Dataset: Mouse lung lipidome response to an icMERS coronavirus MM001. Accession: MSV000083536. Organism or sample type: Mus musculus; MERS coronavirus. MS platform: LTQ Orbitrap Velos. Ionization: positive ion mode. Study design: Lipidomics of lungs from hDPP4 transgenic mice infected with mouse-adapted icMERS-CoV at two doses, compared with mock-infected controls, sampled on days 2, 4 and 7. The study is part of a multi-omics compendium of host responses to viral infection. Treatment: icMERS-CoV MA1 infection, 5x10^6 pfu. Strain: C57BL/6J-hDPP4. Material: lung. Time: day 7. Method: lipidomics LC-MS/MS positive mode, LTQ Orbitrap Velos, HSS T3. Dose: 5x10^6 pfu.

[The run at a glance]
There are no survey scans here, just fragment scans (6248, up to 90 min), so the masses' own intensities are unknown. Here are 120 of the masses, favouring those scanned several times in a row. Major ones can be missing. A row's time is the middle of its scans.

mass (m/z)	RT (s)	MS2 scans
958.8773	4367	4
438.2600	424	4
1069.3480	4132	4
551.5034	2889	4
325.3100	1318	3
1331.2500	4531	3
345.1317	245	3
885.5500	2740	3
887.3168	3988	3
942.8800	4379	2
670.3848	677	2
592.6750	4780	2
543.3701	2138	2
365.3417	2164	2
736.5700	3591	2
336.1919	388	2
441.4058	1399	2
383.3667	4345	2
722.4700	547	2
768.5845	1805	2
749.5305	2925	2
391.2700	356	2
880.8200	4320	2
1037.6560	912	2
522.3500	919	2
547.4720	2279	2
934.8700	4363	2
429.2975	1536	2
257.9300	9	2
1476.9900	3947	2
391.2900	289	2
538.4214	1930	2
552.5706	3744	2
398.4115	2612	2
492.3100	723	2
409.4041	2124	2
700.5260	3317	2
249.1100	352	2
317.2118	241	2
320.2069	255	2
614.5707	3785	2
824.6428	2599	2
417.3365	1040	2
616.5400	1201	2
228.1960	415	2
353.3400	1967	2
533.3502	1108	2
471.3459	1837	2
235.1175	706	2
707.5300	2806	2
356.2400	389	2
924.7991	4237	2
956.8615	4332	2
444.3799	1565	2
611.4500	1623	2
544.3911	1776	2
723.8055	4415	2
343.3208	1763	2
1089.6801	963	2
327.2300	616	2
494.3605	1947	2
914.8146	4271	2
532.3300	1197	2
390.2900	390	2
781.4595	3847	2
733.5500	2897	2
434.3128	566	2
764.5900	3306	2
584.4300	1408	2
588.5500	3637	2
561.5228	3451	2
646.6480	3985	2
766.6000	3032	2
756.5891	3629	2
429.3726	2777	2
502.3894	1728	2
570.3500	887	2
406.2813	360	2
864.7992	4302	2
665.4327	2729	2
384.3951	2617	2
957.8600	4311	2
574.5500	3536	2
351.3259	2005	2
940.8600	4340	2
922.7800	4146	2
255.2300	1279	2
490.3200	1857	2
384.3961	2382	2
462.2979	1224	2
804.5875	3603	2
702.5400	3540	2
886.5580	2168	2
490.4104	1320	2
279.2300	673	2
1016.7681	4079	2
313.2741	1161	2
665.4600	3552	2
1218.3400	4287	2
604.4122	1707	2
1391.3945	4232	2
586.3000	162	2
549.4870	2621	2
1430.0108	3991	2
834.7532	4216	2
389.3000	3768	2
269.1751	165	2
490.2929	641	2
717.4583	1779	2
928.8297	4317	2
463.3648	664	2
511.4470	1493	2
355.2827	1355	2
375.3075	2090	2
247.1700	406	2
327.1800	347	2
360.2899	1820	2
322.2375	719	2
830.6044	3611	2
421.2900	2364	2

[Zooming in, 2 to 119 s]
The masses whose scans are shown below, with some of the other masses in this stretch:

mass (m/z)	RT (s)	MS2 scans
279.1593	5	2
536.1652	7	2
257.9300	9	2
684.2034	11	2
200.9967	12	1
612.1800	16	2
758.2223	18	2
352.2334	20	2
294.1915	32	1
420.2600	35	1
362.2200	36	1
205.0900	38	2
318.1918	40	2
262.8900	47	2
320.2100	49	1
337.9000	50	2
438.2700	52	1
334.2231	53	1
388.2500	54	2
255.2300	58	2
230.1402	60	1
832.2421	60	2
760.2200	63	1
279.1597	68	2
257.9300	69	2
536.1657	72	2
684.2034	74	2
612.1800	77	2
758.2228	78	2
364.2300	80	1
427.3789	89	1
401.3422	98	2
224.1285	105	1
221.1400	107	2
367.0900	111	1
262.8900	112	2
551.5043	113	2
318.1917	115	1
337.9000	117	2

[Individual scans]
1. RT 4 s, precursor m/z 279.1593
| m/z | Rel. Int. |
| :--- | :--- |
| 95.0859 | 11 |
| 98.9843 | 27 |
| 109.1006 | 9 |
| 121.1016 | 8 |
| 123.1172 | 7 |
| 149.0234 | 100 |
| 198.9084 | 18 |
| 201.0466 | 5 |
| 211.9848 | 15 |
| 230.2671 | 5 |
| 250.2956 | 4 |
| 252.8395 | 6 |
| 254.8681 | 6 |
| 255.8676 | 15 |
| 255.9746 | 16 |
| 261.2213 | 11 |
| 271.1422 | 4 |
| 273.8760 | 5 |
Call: C16H23O4+; most likely C16H22O4 as [M+H]+. No structure assigned.
Peak assignments: 95.0859: C7H11+; 109.1006: C8H13+; 121.1016: C9H13+; 123.1172: C9H15+; 149.0234: C8H5O3+

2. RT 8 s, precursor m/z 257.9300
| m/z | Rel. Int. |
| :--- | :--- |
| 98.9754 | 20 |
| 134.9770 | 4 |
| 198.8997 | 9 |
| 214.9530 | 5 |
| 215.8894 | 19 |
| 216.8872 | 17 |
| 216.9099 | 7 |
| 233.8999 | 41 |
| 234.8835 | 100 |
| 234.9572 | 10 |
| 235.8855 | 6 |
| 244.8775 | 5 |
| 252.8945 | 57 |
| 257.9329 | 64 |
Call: Reads as inorganic or metal-containing ion.

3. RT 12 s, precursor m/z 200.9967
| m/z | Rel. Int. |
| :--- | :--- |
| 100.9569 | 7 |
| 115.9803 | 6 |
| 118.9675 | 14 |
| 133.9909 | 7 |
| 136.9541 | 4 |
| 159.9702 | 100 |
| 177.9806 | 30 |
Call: Reads as inorganic or metal-containing ion.

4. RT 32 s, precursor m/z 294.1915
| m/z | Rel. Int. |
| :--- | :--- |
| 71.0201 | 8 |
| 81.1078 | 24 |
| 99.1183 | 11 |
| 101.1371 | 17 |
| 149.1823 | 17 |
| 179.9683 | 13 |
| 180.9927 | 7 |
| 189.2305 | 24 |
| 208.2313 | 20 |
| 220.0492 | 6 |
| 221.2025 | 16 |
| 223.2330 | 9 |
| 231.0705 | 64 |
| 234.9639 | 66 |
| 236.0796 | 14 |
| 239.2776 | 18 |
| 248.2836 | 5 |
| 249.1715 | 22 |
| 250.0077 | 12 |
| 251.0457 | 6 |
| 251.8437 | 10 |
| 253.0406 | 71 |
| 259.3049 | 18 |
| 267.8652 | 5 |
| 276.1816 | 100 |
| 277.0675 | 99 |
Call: Mass differences fit H2O to 276.1816, CH3NO to 249.1715. No confident formula. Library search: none.

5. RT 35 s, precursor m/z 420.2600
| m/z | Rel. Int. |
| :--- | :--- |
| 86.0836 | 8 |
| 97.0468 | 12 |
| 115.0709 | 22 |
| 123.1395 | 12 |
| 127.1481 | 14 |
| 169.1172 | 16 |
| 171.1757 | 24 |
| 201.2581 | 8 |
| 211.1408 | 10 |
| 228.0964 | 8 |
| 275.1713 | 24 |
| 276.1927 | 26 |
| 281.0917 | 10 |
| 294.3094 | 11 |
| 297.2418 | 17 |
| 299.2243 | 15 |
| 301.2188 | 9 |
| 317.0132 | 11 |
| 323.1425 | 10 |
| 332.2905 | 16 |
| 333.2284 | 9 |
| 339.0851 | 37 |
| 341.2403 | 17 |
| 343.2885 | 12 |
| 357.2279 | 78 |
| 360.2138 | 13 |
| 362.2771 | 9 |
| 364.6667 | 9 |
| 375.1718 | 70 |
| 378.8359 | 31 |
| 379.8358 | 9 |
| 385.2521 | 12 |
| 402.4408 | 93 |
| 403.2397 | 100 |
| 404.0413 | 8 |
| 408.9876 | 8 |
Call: Low-mass fragments fit 171.1757 C11H23O+, 127.1481 C9H19+. No confident formula. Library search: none.

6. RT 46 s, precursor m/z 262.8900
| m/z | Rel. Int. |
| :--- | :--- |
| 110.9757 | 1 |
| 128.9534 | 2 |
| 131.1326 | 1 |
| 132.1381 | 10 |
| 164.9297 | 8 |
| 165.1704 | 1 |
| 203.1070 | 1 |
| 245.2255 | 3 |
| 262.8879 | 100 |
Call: Reads as inorganic or metal-containing ion. A better scan would help confirm this.

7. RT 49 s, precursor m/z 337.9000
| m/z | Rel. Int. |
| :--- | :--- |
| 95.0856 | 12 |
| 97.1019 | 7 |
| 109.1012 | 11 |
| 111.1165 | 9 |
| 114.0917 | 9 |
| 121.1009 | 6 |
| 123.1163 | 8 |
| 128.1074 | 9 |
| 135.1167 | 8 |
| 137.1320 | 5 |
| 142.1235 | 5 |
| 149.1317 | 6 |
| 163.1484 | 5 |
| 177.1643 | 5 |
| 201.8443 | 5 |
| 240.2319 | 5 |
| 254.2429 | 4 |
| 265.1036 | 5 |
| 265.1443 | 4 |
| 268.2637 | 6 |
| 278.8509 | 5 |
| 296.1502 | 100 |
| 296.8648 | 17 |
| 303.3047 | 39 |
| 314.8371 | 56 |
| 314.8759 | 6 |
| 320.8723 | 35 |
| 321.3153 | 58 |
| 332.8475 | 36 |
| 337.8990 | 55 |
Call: Mass differences fit NH3 to 320.8723. Low-mass fragments fit 135.1167 C10H15+, 121.1009 C9H13+, 111.1165 C8H15+, 109.1012 C8H13+, 97.1019 C7H13+, 95.0856 C7H11+. No confident formula. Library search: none.

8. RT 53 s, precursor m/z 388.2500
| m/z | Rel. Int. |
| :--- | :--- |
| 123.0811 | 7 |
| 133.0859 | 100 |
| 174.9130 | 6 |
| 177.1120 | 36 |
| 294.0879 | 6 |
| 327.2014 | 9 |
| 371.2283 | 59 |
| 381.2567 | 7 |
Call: [M+NH4]+ of C16H34O9; probably Octaethylene glycol, OCCOCCOCCOCCOCCOCCOCCOCCO or a near isomer.
Peak assignments: 123.0811: C8H11O+; 133.0859: C6H13O3+; 177.1120: C8H17O4+; 327.2014: C14H31O8+ (loss of C2H7NO); 371.2283: C16H35O9+ (loss of NH3)
Ranked candidates for C16H34O9 [M+NH4]+: Octaethylene glycol, OCCOCCOCCOCCOCCOCCOCCOCCO (45%); other (55%)

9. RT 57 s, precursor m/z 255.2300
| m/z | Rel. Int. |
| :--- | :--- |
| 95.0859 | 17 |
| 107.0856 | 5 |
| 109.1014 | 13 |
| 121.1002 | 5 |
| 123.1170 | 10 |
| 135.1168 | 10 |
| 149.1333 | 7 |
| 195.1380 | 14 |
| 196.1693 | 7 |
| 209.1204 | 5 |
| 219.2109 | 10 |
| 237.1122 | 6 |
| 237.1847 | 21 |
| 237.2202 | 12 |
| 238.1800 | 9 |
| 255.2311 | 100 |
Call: Ion formula probably C16H31O2+. A better scan would help confirm this.
Peak assignments: 95.0859: C7H11+; 107.0856: C8H11+; 109.1014: C8H13+; 121.1002: C9H13+; 123.1170: C9H15+; 135.1168: C10H15+; 219.2109: C16H27+ (loss of 2 H2O); 237.2202: C16H29O+ (loss of H2O); 255.2311: precursor

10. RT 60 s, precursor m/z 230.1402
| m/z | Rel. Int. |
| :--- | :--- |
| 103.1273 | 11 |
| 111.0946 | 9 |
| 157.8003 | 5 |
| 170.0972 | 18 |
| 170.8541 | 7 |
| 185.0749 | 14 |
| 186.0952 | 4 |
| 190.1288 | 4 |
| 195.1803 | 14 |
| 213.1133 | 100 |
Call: Mass differences fit NH3 to 213.1133. Low-mass fragments fit 170.0972 C12H12N+. No confident formula. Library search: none.

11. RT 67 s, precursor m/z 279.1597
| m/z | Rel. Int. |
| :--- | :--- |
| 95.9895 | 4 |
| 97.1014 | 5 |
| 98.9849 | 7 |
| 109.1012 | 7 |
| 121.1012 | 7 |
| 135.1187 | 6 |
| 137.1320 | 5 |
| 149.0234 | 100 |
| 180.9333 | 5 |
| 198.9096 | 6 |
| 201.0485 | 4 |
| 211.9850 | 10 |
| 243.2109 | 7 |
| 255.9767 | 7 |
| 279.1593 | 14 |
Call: C16H23O4+; most likely C16H22O4 as [M+H]+. No structure assigned.
Peak assignments: 97.1014: C7H13+; 109.1012: C8H13+; 121.1012: C9H13+; 137.1320: C10H17+; 149.0234: C8H5O3+; 279.1593: precursor
Ranked candidates for C16H22O4 [M+H]+: Dibutyl phthalate, CCCCOC(=O)c1ccccc1C(=O)OCCCC (9%); Octyl hydrogen phthalate, CCCCCCCCOC(=O)c1ccccc1C(=O)O (3%); other (88%)

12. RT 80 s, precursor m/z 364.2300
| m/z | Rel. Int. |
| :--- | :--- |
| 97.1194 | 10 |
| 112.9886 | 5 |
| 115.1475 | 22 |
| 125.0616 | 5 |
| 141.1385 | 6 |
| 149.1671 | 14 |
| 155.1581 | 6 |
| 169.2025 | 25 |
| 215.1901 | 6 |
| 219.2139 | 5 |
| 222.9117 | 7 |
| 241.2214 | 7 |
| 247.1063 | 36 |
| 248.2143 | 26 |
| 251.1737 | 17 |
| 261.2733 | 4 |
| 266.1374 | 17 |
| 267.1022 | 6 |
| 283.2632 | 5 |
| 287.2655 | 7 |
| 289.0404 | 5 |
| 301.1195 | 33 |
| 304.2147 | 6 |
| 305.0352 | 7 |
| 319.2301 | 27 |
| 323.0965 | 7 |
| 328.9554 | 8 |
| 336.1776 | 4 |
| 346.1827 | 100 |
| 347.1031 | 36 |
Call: Low-mass fragments fit 141.1385 C8H17N2+, 115.1475 C8H19+. No confident formula. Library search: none.

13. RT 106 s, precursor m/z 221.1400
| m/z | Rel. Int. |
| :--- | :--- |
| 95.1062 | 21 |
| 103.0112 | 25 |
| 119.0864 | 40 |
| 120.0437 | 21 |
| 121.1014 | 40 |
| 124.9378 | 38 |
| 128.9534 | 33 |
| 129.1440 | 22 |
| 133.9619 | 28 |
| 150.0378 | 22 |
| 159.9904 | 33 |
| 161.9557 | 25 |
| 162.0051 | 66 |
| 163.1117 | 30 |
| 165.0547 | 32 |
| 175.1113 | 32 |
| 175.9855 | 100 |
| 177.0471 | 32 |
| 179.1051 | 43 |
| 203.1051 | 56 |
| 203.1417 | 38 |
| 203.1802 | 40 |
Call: No confident formula. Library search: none.

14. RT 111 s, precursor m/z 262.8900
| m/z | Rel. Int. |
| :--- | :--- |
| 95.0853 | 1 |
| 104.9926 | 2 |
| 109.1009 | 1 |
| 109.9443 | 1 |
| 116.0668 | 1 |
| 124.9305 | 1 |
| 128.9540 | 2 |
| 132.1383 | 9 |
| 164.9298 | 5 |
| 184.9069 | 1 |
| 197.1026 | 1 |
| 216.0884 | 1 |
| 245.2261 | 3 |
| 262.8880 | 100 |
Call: No confident formula. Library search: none.

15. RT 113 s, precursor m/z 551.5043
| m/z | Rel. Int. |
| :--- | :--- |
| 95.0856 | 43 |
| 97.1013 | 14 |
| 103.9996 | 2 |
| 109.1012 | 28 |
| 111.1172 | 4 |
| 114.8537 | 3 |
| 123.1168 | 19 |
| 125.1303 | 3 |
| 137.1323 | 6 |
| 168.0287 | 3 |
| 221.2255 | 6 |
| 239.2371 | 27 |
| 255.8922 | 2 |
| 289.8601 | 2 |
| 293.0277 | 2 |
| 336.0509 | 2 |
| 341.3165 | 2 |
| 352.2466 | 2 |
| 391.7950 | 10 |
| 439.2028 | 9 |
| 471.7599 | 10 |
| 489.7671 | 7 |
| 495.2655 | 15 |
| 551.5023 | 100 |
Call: The ion is C35H67O4+.
Peak assignments: 95.0856: C7H11+; 97.1013: C7H13+; 109.1012: C8H13+; 111.1172: C8H15+; 123.1168: C9H15+; 137.1323: C10H17+; 221.2255: C16H29+; 239.2371: C16H31O+; 551.5023: precursor

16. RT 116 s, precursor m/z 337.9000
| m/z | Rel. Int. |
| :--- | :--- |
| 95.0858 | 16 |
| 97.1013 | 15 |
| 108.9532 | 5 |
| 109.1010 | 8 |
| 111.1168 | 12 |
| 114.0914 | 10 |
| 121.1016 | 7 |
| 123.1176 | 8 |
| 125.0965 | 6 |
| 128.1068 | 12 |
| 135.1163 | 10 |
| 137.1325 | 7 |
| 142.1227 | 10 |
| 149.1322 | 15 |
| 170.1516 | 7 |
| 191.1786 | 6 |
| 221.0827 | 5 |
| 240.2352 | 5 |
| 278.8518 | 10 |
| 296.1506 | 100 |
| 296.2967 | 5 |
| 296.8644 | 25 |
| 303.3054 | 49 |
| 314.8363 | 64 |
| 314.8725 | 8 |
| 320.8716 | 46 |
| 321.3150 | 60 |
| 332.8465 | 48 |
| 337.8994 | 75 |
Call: Low-mass fragments fit 137.1325 C10H17+, 123.1176 C9H15+, 121.1016 C9H13+, 111.1168 C8H15+, 109.1010 C8H13+, 97.1013 C7H13+, 95.0858 C7H11+. No confident formula. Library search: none.

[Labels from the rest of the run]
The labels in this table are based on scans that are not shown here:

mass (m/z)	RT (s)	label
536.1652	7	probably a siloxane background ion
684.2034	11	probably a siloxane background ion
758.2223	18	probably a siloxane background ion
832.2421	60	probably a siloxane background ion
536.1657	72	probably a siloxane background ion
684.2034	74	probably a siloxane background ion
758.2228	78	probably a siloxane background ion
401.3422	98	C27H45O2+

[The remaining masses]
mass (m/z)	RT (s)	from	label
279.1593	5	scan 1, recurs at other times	probably C16H22O4 [M+H]+ (perhaps background, or a peak's tail)
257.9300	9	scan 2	probably an inorganic or metal-containing ion
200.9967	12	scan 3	probably an inorganic or metal-containing ion
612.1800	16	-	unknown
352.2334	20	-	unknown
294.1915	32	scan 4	unknown
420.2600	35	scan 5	unknown
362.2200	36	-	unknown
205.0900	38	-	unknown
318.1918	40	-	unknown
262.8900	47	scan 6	probably an inorganic or metal-containing ion
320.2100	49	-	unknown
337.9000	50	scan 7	unknown
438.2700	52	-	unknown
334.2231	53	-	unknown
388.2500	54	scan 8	likely Octaethylene glycol or an isomer, C16H34O9 [M+NH4]+, usually a lab contaminant
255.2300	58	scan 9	tentatively C16H31O2+
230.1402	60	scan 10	unknown
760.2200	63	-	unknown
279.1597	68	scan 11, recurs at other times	probably C16H22O4 [M+H]+ (perhaps background, or a peak's tail)
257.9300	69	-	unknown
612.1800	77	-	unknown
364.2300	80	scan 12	unknown
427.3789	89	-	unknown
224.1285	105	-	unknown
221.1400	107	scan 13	unknown
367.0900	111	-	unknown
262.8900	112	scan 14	unknown
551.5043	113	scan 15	C35H67O4+
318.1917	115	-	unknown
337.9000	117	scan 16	unknown